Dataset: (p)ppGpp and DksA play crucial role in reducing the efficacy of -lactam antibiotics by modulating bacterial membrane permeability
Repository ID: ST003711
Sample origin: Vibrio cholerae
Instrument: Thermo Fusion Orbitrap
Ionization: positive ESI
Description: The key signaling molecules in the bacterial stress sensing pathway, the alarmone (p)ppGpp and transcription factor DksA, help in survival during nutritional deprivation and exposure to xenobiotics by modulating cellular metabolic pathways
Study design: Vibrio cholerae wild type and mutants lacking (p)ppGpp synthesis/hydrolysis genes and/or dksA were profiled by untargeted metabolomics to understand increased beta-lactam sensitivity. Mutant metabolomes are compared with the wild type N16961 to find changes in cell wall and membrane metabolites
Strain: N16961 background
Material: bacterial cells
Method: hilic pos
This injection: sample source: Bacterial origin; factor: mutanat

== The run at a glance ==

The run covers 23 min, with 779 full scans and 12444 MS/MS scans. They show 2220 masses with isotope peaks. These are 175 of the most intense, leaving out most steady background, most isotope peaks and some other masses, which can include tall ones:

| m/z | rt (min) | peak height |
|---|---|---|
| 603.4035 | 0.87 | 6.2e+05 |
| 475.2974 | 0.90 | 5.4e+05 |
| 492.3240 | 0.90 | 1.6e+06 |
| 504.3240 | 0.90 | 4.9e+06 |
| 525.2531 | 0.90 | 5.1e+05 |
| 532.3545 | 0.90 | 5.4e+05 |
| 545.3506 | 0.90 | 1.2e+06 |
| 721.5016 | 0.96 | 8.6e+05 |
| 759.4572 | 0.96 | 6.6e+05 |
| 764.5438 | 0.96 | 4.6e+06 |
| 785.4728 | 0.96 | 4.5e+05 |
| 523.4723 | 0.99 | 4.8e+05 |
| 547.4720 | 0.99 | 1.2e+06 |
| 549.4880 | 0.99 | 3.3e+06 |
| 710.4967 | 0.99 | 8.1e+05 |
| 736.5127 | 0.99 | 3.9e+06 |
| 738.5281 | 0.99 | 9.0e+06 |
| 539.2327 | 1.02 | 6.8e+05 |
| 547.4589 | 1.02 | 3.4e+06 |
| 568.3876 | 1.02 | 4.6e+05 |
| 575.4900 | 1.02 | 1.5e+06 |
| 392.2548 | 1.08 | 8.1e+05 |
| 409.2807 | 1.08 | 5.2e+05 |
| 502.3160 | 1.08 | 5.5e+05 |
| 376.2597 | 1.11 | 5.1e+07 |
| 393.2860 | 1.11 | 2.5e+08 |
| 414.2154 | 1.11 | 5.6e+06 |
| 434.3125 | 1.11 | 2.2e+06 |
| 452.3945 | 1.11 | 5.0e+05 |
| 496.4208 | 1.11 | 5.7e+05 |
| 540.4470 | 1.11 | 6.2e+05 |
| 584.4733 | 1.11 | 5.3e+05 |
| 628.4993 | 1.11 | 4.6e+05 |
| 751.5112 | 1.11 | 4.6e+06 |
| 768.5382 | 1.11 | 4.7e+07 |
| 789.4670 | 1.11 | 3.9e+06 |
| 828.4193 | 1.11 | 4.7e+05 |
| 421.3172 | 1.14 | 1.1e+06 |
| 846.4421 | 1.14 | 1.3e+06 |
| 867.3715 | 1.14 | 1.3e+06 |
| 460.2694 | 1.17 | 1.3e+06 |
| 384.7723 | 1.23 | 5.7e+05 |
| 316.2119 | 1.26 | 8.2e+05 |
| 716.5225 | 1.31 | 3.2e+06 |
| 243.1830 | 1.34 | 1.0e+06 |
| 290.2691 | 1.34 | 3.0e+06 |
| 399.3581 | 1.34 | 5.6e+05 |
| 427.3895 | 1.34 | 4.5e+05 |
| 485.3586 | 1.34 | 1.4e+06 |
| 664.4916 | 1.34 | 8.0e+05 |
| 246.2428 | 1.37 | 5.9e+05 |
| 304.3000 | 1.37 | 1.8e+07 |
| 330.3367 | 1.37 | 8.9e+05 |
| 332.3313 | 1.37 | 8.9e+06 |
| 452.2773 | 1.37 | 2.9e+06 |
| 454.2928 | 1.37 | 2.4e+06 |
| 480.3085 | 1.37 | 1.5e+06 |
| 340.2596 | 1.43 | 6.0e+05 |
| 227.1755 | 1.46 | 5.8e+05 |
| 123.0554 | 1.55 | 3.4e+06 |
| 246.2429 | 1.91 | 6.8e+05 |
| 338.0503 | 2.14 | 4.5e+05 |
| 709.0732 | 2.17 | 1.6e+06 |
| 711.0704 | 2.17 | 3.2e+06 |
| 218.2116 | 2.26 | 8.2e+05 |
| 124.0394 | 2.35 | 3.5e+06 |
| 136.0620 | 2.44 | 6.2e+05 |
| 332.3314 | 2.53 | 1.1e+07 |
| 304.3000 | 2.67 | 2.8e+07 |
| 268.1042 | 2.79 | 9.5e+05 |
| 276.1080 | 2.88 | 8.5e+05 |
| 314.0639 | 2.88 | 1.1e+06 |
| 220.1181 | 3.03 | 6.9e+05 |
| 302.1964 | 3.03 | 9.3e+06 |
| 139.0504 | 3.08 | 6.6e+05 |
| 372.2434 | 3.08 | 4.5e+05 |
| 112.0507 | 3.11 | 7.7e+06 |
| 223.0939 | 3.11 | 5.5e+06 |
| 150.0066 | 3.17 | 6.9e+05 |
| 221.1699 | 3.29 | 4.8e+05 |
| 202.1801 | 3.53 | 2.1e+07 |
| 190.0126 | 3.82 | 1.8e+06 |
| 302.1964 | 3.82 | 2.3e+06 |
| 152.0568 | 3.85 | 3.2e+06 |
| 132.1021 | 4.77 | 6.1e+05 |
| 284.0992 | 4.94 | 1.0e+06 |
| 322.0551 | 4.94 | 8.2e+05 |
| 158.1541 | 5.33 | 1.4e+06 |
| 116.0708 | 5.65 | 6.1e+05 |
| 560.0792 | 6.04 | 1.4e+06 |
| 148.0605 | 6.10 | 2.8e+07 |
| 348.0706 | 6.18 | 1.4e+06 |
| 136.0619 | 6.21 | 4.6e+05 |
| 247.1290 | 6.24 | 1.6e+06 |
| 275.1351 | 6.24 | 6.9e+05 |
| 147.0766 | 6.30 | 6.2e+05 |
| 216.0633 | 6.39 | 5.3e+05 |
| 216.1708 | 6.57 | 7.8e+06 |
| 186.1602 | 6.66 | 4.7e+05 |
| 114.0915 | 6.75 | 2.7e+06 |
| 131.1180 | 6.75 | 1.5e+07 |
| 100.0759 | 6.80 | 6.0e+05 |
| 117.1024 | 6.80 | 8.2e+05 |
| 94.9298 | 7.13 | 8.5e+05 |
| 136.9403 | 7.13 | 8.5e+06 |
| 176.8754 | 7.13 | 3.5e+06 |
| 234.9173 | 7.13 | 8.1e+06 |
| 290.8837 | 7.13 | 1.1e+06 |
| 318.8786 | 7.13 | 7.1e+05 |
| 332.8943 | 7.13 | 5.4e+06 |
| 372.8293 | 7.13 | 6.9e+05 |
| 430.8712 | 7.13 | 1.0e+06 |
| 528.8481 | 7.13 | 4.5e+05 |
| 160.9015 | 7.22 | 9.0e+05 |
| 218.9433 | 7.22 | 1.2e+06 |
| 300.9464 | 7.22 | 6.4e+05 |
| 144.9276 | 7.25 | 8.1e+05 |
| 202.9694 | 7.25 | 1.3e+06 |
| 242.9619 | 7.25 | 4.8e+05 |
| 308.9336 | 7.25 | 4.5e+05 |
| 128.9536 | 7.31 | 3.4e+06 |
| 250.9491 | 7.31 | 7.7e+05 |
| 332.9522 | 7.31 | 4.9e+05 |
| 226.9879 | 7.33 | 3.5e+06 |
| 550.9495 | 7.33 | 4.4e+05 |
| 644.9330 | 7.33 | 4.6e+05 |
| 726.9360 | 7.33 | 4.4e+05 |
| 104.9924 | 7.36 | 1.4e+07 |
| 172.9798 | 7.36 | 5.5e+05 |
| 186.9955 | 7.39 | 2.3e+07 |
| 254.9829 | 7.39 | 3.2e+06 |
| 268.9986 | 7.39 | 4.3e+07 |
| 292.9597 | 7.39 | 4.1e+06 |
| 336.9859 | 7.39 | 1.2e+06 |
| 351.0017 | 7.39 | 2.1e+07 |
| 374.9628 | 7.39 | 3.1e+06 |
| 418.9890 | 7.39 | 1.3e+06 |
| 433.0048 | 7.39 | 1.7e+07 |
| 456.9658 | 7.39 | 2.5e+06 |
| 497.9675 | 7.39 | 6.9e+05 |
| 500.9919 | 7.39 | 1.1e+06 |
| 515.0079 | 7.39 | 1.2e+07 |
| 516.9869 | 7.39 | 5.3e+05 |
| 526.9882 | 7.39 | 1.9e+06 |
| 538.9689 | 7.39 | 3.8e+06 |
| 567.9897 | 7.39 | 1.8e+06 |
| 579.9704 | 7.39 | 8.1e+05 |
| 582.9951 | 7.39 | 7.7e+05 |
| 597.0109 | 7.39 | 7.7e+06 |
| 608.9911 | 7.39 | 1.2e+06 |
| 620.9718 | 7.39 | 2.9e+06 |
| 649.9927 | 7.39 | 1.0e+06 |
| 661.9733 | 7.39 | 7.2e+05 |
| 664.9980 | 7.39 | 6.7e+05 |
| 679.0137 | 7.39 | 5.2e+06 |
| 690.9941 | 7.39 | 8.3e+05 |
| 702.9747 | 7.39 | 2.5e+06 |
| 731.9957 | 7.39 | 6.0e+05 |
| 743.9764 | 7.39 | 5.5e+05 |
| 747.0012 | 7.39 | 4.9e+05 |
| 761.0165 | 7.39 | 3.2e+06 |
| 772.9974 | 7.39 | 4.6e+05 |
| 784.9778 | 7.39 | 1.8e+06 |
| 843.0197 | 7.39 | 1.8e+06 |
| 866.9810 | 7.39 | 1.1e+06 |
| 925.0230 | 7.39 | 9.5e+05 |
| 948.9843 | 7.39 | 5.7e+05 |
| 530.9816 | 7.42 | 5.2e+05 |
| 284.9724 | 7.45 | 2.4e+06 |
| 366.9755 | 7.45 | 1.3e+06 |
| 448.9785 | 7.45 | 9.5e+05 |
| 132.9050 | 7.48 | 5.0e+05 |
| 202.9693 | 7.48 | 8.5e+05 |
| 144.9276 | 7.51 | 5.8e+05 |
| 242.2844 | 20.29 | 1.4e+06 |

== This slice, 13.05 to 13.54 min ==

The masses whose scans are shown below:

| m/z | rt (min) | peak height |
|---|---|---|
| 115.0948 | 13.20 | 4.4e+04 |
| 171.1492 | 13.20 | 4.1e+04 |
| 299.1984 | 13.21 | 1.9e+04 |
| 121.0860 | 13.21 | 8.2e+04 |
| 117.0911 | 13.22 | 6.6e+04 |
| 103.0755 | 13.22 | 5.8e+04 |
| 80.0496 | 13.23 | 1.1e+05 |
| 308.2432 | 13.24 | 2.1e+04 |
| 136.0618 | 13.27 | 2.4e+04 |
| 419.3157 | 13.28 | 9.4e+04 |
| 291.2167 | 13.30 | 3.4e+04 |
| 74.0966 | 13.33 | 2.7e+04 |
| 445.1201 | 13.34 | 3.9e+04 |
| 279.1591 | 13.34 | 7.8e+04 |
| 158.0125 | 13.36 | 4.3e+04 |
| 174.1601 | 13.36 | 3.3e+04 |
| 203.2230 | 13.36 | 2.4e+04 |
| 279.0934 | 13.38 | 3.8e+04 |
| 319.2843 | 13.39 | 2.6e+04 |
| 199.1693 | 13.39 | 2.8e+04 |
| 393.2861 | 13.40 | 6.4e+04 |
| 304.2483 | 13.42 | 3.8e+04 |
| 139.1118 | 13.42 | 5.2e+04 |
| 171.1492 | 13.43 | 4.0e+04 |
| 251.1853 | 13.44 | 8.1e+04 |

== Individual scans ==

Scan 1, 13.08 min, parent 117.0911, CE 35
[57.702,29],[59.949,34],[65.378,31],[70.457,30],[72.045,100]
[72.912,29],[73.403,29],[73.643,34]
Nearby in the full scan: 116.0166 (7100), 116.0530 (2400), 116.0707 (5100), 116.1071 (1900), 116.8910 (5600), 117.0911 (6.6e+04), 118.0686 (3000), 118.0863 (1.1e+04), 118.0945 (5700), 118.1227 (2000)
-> Likely formula C6H12O2 ([M+H]+, ion C6H13O2+). Much of the strong signal is not assigned to this ion.

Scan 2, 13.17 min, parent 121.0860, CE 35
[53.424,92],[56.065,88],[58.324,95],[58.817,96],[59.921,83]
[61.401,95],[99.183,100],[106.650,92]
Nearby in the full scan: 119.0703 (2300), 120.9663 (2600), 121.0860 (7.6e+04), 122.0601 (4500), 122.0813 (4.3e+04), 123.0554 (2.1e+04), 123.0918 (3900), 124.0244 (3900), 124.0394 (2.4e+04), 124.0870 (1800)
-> The ion is C5H13O3+. A better scan would help confirm this. Much of the strong signal is not assigned to this ion.

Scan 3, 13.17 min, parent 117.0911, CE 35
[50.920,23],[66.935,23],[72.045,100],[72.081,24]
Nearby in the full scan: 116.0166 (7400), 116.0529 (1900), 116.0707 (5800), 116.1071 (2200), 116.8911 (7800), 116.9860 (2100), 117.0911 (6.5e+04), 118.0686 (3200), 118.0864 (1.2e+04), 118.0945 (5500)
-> The ion is C6H13O2+. A better scan would help confirm this. Much of the strong signal is not assigned to this ion.

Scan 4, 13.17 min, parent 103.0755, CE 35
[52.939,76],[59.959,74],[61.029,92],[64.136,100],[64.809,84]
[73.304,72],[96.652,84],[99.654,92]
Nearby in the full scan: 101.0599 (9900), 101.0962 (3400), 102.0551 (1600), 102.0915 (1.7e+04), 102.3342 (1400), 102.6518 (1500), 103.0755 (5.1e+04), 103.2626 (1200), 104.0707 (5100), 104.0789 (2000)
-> The ion is C5H11O2+. May be an in-source fragment. Much of the strong signal is not assigned to this ion.

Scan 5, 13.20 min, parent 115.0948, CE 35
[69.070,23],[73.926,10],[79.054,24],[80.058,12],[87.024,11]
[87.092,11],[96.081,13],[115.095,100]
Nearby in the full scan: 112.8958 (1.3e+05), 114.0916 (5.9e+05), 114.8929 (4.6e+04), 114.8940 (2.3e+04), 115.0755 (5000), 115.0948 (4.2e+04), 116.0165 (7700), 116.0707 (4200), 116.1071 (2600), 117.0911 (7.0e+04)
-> Tentatively Caprolactam, OC1=NCCCCC1 (C6H11NO, [M+H]+). What was isolated is the M+1 isotope of that ion. The spectrum may be mixed.

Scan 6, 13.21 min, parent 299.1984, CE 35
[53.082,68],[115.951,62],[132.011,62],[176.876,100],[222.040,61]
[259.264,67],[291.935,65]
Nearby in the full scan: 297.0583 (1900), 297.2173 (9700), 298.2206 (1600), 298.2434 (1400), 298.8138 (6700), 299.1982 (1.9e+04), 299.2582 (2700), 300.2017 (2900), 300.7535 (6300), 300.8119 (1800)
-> The ion is C15H32KO3+. This ion alone may not settle the call. Much of the strong signal is not assigned to this ion.

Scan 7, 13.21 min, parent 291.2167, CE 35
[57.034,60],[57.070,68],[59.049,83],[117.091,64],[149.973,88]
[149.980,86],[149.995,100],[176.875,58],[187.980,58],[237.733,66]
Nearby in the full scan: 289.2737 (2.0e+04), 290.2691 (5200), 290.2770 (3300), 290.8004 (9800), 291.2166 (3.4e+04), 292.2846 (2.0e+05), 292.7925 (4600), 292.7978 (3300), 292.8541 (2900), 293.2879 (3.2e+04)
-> Tentative composition C15H31O5+. Much of the strong signal is not assigned to this ion.

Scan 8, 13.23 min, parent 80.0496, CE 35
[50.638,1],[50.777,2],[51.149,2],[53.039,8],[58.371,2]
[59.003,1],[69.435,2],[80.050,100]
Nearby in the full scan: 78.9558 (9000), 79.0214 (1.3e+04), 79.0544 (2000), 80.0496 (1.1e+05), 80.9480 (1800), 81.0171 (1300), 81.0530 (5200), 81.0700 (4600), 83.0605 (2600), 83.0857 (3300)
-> The ion is C5H6N+. A better scan would help confirm this.

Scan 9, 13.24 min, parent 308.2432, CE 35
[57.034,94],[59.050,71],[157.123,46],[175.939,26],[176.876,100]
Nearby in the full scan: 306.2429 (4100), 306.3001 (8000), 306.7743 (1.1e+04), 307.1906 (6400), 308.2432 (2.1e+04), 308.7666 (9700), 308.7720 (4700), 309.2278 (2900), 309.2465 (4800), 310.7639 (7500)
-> Tentative composition C15H34NO5+.
Fragment ions:
  m/z 57.034 C3H5O+
  m/z 59.050 C3H7O+
  m/z 157.123 C9H17O2+
Candidates for C15H30O5 [M+NH4]+, with the chance of each:
  C=CCOCC(C)OCC(C)OCC(C)OCC(C)O (33%)
  2-[2-[2-(2-prop-2-enoxypropoxy)propoxy]propoxy]propan-1-ol, C=CCOC(C)COC(C)COC(C)COC(C)CO (5%)
  none of these (62%)

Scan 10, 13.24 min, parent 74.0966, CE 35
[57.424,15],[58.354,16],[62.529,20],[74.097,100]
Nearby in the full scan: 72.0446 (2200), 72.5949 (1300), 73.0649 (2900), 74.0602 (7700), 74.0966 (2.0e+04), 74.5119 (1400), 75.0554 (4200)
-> The ion is C4H12N+. A better scan would help confirm this.

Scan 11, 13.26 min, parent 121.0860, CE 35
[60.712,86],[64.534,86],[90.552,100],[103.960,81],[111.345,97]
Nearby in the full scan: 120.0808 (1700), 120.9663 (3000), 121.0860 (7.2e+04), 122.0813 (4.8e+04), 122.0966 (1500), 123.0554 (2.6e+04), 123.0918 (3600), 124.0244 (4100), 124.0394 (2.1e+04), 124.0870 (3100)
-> Tentative composition C5H13O3+. A better scan would help confirm this. Much of the strong signal is not assigned to this ion.

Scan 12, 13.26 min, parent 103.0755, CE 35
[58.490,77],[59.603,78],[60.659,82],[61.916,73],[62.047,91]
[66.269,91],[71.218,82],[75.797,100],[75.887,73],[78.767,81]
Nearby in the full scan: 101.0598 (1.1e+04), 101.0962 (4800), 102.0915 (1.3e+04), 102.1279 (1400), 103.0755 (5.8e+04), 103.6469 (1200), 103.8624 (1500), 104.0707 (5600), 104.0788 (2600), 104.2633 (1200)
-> The ion is C5H11O2+. Much of the strong signal is not assigned to this ion.

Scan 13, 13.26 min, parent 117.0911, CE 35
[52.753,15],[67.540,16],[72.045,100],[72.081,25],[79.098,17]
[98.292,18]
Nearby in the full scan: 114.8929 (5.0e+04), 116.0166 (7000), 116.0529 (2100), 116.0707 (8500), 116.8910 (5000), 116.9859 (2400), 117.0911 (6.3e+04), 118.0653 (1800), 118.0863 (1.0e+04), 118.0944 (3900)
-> The ion is C6H13O2+. A better scan would help confirm this. Much of the strong signal is not assigned to this ion.

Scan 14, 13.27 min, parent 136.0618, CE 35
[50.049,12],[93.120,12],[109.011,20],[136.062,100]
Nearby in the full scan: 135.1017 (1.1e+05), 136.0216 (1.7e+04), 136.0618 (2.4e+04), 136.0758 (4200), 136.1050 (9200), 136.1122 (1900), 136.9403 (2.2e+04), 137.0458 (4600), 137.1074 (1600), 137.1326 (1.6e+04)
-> Tentative composition C5H6N5+. The spectrum may be mixed.

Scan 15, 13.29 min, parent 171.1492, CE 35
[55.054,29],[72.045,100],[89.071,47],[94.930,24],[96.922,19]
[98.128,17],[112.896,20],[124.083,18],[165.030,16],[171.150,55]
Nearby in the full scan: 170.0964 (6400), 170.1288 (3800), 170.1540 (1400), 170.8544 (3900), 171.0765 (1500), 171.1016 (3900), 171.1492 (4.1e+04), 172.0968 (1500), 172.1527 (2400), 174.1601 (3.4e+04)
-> Likely formula C9H18N2O ([M+H]+, ion C9H19N2O+). A better scan would help confirm this.
Fragment ions:
  m/z 55.054 C4H7+
  m/z 72.045 C3H6NO+ (C6H13N lost)
  m/z 89.071 C3H9N2O+ (C6H10 lost)
  m/z 171.150 C9H19N2O+ precursor
Candidates for C9H18N2O [M+H]+, with the chance of each:
  3-Cyclohexyl-1,1-dimethylurea, CN(C)C(=O)NC1CCCCC1 (42%)
  N,N,4,4,6-pentamethyl-5,6-dihydro-1,3-oxazin-2-amine, CC1CC(C)(C)N=C(N(C)C)O1 (3%)
  none of these (55%)

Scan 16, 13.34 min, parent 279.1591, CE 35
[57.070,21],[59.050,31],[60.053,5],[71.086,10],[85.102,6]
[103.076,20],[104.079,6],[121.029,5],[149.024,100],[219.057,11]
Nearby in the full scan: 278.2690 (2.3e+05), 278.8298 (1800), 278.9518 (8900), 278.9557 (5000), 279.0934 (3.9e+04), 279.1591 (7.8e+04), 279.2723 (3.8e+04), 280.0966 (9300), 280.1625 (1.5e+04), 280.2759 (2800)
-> Formula candidates: C16H23O4+, score 0.87. If right, neutral C16H22O4, [M+H]+. If C16H23O4+: fragments: 149.024 C8H5O3+, 121.029 C7H5O2+, 103.076 C5H11O2+, 85.102 C6H13+, 71.086 C5H11+, 59.050 C3H7O+, 57.070 C4H9+. The spectrum may be mixed.

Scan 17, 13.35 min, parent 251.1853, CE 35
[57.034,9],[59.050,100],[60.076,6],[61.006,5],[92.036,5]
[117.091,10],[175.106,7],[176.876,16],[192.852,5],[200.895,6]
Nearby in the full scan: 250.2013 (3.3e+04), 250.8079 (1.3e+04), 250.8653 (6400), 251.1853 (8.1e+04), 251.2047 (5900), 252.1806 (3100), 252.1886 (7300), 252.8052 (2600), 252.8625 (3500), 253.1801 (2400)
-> Tentatively Tetrapropylene glycol, CC(O)COC(C)COC(C)COC(C)CO (C12H26O5, [M+H]+). A better scan would help confirm this.
Fragment ions:
  m/z 57.034 C3H5O+
  m/z 59.050 C3H7O+
  m/z 117.091 C6H13O2+
Candidates for C12H26O5 [M+H]+, with the chance of each:
  Tetrapropylene glycol, CC(O)COC(C)COC(C)COC(C)CO (63%)
  CC(O)COC(C)COCC(C)OCC(C)O (5%)
  none of these (32%)

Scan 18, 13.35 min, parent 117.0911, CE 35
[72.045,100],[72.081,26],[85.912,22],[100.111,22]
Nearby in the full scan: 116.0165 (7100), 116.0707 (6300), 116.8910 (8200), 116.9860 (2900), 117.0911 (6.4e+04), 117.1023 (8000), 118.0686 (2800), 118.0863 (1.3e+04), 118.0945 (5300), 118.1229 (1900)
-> Likely formula C6H12O2 ([M+H]+, ion C6H13O2+). Much of the strong signal is not assigned to this ion.

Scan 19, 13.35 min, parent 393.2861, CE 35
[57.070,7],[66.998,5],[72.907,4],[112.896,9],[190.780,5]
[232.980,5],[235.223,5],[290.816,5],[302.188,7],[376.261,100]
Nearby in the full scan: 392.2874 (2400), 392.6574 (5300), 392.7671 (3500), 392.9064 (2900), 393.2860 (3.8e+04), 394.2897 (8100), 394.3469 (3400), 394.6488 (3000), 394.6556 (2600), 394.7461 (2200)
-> Tentatively CC(C)(C)C(=O)Nc1cc(NC(=O)C(C)(C)C)cc(NC(=O)C(C)(C)C)c1 (C21H33N3O3, [M+NH4]+). Class: Benzene and substituted derivatives. A better scan would help confirm this.
Fragment ions:
  m/z 57.070 C4H9+
  m/z 376.261 C21H34N3O3+ (NH3 lost)
Candidates for C21H33N3O3 [M+NH4]+, with the chance of each:
  CC(C)(C)C(=O)Nc1cc(NC(=O)C(C)(C)C)cc(NC(=O)C(C)(C)C)c1 (55%)
  none of these (45%)

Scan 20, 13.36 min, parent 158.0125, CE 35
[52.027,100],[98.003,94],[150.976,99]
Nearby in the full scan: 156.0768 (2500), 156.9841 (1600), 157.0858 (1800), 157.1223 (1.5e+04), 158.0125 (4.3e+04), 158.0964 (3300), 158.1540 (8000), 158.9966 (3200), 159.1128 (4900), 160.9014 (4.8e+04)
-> Likely inorganic or metal-containing ion. A better scan would help confirm this.

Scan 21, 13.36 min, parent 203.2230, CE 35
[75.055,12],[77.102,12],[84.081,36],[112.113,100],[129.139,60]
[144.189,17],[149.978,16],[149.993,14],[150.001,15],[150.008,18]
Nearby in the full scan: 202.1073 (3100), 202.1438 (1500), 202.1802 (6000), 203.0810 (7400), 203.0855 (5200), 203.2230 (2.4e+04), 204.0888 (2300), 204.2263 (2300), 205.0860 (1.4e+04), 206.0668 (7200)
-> The ion is C10H27N4+. A better scan would help confirm this. Much of the strong signal is not assigned to this ion.

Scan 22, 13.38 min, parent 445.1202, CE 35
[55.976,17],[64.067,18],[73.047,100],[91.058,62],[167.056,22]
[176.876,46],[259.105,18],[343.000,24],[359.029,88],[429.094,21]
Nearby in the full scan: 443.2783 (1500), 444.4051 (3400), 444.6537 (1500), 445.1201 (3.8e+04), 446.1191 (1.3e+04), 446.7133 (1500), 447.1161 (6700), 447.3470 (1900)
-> Likely siloxane background ion.

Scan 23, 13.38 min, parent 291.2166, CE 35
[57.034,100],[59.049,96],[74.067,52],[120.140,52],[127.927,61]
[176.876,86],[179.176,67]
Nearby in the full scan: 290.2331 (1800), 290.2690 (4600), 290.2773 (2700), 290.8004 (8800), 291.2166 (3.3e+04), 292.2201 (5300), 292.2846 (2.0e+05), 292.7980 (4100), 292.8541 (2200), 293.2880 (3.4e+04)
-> Tentative composition C15H31O5+. Much of the strong signal is not assigned to this ion.

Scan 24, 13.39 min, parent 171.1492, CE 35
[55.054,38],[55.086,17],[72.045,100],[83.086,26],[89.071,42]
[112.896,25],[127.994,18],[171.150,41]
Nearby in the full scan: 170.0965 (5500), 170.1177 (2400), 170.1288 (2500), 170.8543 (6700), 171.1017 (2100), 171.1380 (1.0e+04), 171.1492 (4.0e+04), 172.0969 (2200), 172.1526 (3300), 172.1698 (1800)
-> Tentatively 3-Cyclohexyl-1,1-dimethylurea, CN(C)C(=O)NC1CCCCC1 (C9H18N2O, [M+H]+).
Fragment ions:
  m/z 55.054 C4H7+
  m/z 72.045 C3H6NO+ (C6H13N lost)
  m/z 83.086 C6H11+ (C3H8N2O lost)
  m/z 89.071 C3H9N2O+ (C6H10 lost)
  m/z 171.150 C9H19N2O+ precursor
Candidates for C9H18N2O [M+H]+, with the chance of each:
  3-Cyclohexyl-1,1-dimethylurea, CN(C)C(=O)NC1CCCCC1 (59%)
  N,N,4,4,6-pentamethyl-5,6-dihydro-1,3-oxazin-2-amine, CC1CC(C)(C)N=C(N(C)C)O1 (5%)
  none of these (36%)

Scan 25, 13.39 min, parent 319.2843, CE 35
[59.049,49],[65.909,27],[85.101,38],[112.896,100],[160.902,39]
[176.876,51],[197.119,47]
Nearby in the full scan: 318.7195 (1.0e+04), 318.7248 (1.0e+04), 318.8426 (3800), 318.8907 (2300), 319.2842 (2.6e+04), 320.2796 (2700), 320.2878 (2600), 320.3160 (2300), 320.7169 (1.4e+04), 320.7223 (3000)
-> Tentative composition C18H39O4+. This ion alone may not settle the call. Much of the strong signal is not assigned to this ion. The spectrum may be mixed.

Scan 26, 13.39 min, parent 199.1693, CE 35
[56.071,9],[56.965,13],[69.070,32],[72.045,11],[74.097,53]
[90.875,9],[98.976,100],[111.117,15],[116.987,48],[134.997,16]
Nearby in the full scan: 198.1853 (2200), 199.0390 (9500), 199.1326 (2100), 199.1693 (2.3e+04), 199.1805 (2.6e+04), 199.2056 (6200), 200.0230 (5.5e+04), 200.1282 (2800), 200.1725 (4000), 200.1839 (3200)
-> Tentative composition C12H23O2+. Much of the strong signal is not assigned to this ion. The spectrum may be mixed.

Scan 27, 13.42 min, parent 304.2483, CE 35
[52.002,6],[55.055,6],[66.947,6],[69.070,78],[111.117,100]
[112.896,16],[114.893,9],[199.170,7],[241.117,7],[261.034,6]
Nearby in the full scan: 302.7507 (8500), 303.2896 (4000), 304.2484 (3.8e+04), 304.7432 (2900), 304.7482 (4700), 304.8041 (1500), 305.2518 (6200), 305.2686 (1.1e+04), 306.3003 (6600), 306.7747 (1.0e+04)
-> Likely 2,2,4-Trimethyl-1,3-pentadienol diisobutyrate, CC(C)C(=O)OCC(C)(C)C(OC(=O)C(C)C)C(C)C (C16H30O4, [M+NH4]+). Class: Carboxylic acids and derivatives.
Fragment ions:
  m/z 55.055 C4H7+
  m/z 69.070 C5H9+
  m/z 111.117 C8H15+
  m/z 199.170 C12H23O2+
Candidates for C16H30O4 [M+NH4]+, with the chance of each:
  2,2,4-Trimethyl-1,3-pentadienol diisobutyrate, CC(C)C(=O)OCC(C)(C)C(OC(=O)C(C)C)C(C)C (90%)
  none of these (10%)

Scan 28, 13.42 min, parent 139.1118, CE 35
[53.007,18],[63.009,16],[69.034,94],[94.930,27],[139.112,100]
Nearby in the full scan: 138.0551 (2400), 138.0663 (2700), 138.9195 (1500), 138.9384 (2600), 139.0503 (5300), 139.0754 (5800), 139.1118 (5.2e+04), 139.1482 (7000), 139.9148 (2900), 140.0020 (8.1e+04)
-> Likely formula C9H14O ([M+H]+, ion C9H15O+).
Fragment ions:
  m/z 69.034 C4H5O+ (C5H10 lost)
  m/z 139.112 C9H15O+ precursor
Candidates, with the chance of each:
  Isophorone, CC1=CC(=O)CC(C)(C)C1 as [M+H]+ (16%)
  CC=CC(=O)CC(O)CCC as [M+H-H2O]+ (in silico) (4%)
  none of these (80%)

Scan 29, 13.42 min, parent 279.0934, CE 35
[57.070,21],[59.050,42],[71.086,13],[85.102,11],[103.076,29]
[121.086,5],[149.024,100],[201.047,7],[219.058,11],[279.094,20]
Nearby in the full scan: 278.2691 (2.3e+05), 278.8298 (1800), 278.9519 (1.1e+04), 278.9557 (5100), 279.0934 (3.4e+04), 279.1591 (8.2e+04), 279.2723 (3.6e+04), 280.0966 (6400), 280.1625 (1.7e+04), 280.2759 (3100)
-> Tentative composition C18H16OP+. Much of the strong signal is not assigned to this ion. The spectrum may be mixed.

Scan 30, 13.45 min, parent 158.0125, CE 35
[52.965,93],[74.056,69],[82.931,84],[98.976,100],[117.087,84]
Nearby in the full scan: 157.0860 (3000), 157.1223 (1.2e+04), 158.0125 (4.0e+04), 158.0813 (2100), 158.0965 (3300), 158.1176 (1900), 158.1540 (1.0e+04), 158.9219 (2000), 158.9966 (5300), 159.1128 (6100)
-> Likely inorganic or metal-containing ion.

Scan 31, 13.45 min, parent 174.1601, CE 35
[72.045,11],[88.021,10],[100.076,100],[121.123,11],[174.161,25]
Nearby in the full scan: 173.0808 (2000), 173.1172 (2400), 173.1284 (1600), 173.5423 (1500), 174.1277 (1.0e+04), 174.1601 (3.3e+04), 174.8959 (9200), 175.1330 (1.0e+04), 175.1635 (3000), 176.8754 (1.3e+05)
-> Likely formula C8H19N3O ([M+H]+, ion C8H20N3O+). Class: Carboxylic acids and derivatives.
Fragment ions:
  m/z 72.045 C3H6NO+
  m/z 100.076 C5H10NO+ (C3H10N2 lost)
  m/z 174.161 C8H20N3O+ precursor

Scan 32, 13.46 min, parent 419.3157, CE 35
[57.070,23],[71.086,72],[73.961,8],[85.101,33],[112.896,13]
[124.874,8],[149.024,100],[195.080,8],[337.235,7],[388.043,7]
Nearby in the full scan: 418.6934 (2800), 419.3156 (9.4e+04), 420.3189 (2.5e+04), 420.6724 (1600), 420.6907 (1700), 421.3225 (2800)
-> Formula candidates: C26H43O4+, score 0.77. If right, neutral C26H42O4, [M+H]+. If C26H43O4+: assigned product ions: 149.024 C8H5O3+, 85.101 C6H13+, 71.086 C5H11+, 57.070 C4H9+. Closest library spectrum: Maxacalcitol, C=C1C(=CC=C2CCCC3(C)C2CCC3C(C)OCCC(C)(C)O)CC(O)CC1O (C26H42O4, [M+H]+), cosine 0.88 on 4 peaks; too weak to name it.

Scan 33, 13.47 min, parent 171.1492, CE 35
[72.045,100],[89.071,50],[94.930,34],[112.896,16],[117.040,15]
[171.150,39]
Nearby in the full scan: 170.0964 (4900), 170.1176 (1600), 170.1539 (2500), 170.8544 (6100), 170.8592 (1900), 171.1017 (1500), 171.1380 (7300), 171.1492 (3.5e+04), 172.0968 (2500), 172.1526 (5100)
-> Likely formula C9H18N2O ([M+H]+, ion C9H19N2O+). Class: Organic carbonic acids and derivatives.
Fragment ions:
  m/z 72.045 C3H6NO+ (C6H13N lost)
  m/z 89.071 C3H9N2O+ (C6H10 lost)
  m/z 171.150 C9H19N2O+ precursor
Candidates for C9H18N2O [M+H]+, with the chance of each:
  3-Cyclohexyl-1,1-dimethylurea, CN(C)C(=O)NC1CCCCC1 (21%)
  none of these (79%)

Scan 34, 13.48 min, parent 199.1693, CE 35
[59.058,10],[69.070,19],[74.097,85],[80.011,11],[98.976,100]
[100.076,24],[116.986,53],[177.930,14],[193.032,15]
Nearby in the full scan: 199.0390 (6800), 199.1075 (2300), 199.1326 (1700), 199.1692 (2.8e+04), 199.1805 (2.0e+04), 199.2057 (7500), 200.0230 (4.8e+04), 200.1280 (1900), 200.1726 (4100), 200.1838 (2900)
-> Tentative composition C12H23O2+. Much of the strong signal is not assigned to this ion. The spectrum may be mixed.

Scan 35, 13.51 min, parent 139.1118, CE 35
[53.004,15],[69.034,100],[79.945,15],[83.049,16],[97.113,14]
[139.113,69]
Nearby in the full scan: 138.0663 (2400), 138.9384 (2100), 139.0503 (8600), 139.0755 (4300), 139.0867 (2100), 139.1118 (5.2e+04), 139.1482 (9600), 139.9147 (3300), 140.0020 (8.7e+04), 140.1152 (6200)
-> Tentatively Isophorone, CC1=CC(=O)CC(C)(C)C1 or a related isomer (C9H14O, [M+H]+).
Fragment ions:
  m/z 69.034 C4H5O+ (C5H10 lost)
  m/z 83.049 C5H7O+ (C4H8 lost)
  m/z 139.113 C9H15O+ precursor
Candidates for C9H14O [M+H]+, with the chance of each:
  Isophorone, CC1=CC(=O)CC(C)(C)C1 (48%)
  Nona-2,5-dien-4-one, CC=CC(=O)C=CCCC (7%)
  3,5,6-trimethylcyclohex-2-en-1-one, CC1=CC(=O)C(C)C(C)C1 (4%)
  none of these (41%)

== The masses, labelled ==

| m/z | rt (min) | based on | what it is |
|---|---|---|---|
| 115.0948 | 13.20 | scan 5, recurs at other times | perhaps an isotope peak of C6H12NO+ (perhaps background, or a peak's tail) |
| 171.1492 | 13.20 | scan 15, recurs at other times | probably C9H18N2O [M+H]+ (perhaps background, or a peak's tail) |
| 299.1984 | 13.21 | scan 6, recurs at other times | probably C15H32KO3+ (the spectrum may be mixed) (perhaps background, or a peak's tail) |
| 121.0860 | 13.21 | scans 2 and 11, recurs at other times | probably C5H13O3+ (the spectrum may be mixed) (perhaps background, or a peak's tail) |
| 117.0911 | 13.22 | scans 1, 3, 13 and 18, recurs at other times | probably C6H12O2 [M+H]+ (the spectrum may be mixed) (perhaps background, or a peak's tail) |
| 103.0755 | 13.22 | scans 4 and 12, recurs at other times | probably C5H11O2+ (the spectrum may be mixed) (perhaps background, or a peak's tail) |
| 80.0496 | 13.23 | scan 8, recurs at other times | probably C5H6N+ (perhaps background, or a peak's tail) |
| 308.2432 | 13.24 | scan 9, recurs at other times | tentatively C15H34NO5+ (perhaps background, or a peak's tail) |
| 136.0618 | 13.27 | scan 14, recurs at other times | tentatively C5H6N5+ (the spectrum may be mixed) (perhaps background, or a peak's tail) |
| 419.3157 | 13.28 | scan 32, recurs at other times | no label (perhaps background, or a peak's tail) |
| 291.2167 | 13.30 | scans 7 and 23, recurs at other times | tentatively C15H31O5+ (the spectrum may be mixed) (perhaps background, or a peak's tail) |
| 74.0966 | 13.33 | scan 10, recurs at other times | probably C4H12N+ (perhaps background, or a peak's tail) |
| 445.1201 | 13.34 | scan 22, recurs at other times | probably a siloxane background ion (perhaps background, or a peak's tail) |
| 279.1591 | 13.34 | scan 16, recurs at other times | no label (perhaps background, or a peak's tail) |
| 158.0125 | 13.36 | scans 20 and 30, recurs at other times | probably an inorganic or metal-containing ion (perhaps background, or a peak's tail) |
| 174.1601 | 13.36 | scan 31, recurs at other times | probably C8H19N3O [M+H]+ (perhaps background, or a peak's tail) |
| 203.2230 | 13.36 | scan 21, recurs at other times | probably C10H27N4+ (the spectrum may be mixed) (perhaps background, or a peak's tail) |
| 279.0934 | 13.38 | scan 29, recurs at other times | tentatively C18H16OP+ (the spectrum may be mixed) (perhaps background, or a peak's tail) |
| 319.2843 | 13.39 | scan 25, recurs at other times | tentatively C18H39O4+ (the spectrum may be mixed) (perhaps background, or a peak's tail) |
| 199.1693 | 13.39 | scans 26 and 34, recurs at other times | tentatively C12H23O2+ (the spectrum may be mixed) (perhaps background, or a peak's tail) |
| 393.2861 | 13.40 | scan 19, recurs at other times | tentatively CC(C)(C)C(=O)Nc1cc(NC(=O)C(C)(C)C)cc(NC(=O)C(C)(C)C)c1, C21H33N3O3 [M+NH4]+, usually a lab contaminant (perhaps background, or a peak's tail) |
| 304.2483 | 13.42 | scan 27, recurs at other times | likely 2,2,4-Trimethyl-1,3-pentadienol diisobutyrate, C16H30O4 [M+NH4]+, usually a lab contaminant (perhaps background, or a peak's tail) |
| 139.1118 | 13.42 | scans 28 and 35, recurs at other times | tentatively Isophorone or an isomer, C9H14O [M+H]+ (perhaps background, or a peak's tail) |
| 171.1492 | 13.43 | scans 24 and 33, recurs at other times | tentatively 3-Cyclohexyl-1,1-dimethylurea, C9H18N2O [M+H]+ (perhaps background, or a peak's tail) |
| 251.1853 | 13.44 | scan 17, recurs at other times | tentatively Tetrapropylene glycol, C12H26O5 [M+H]+, usually a lab contaminant (perhaps background, or a peak's tail) |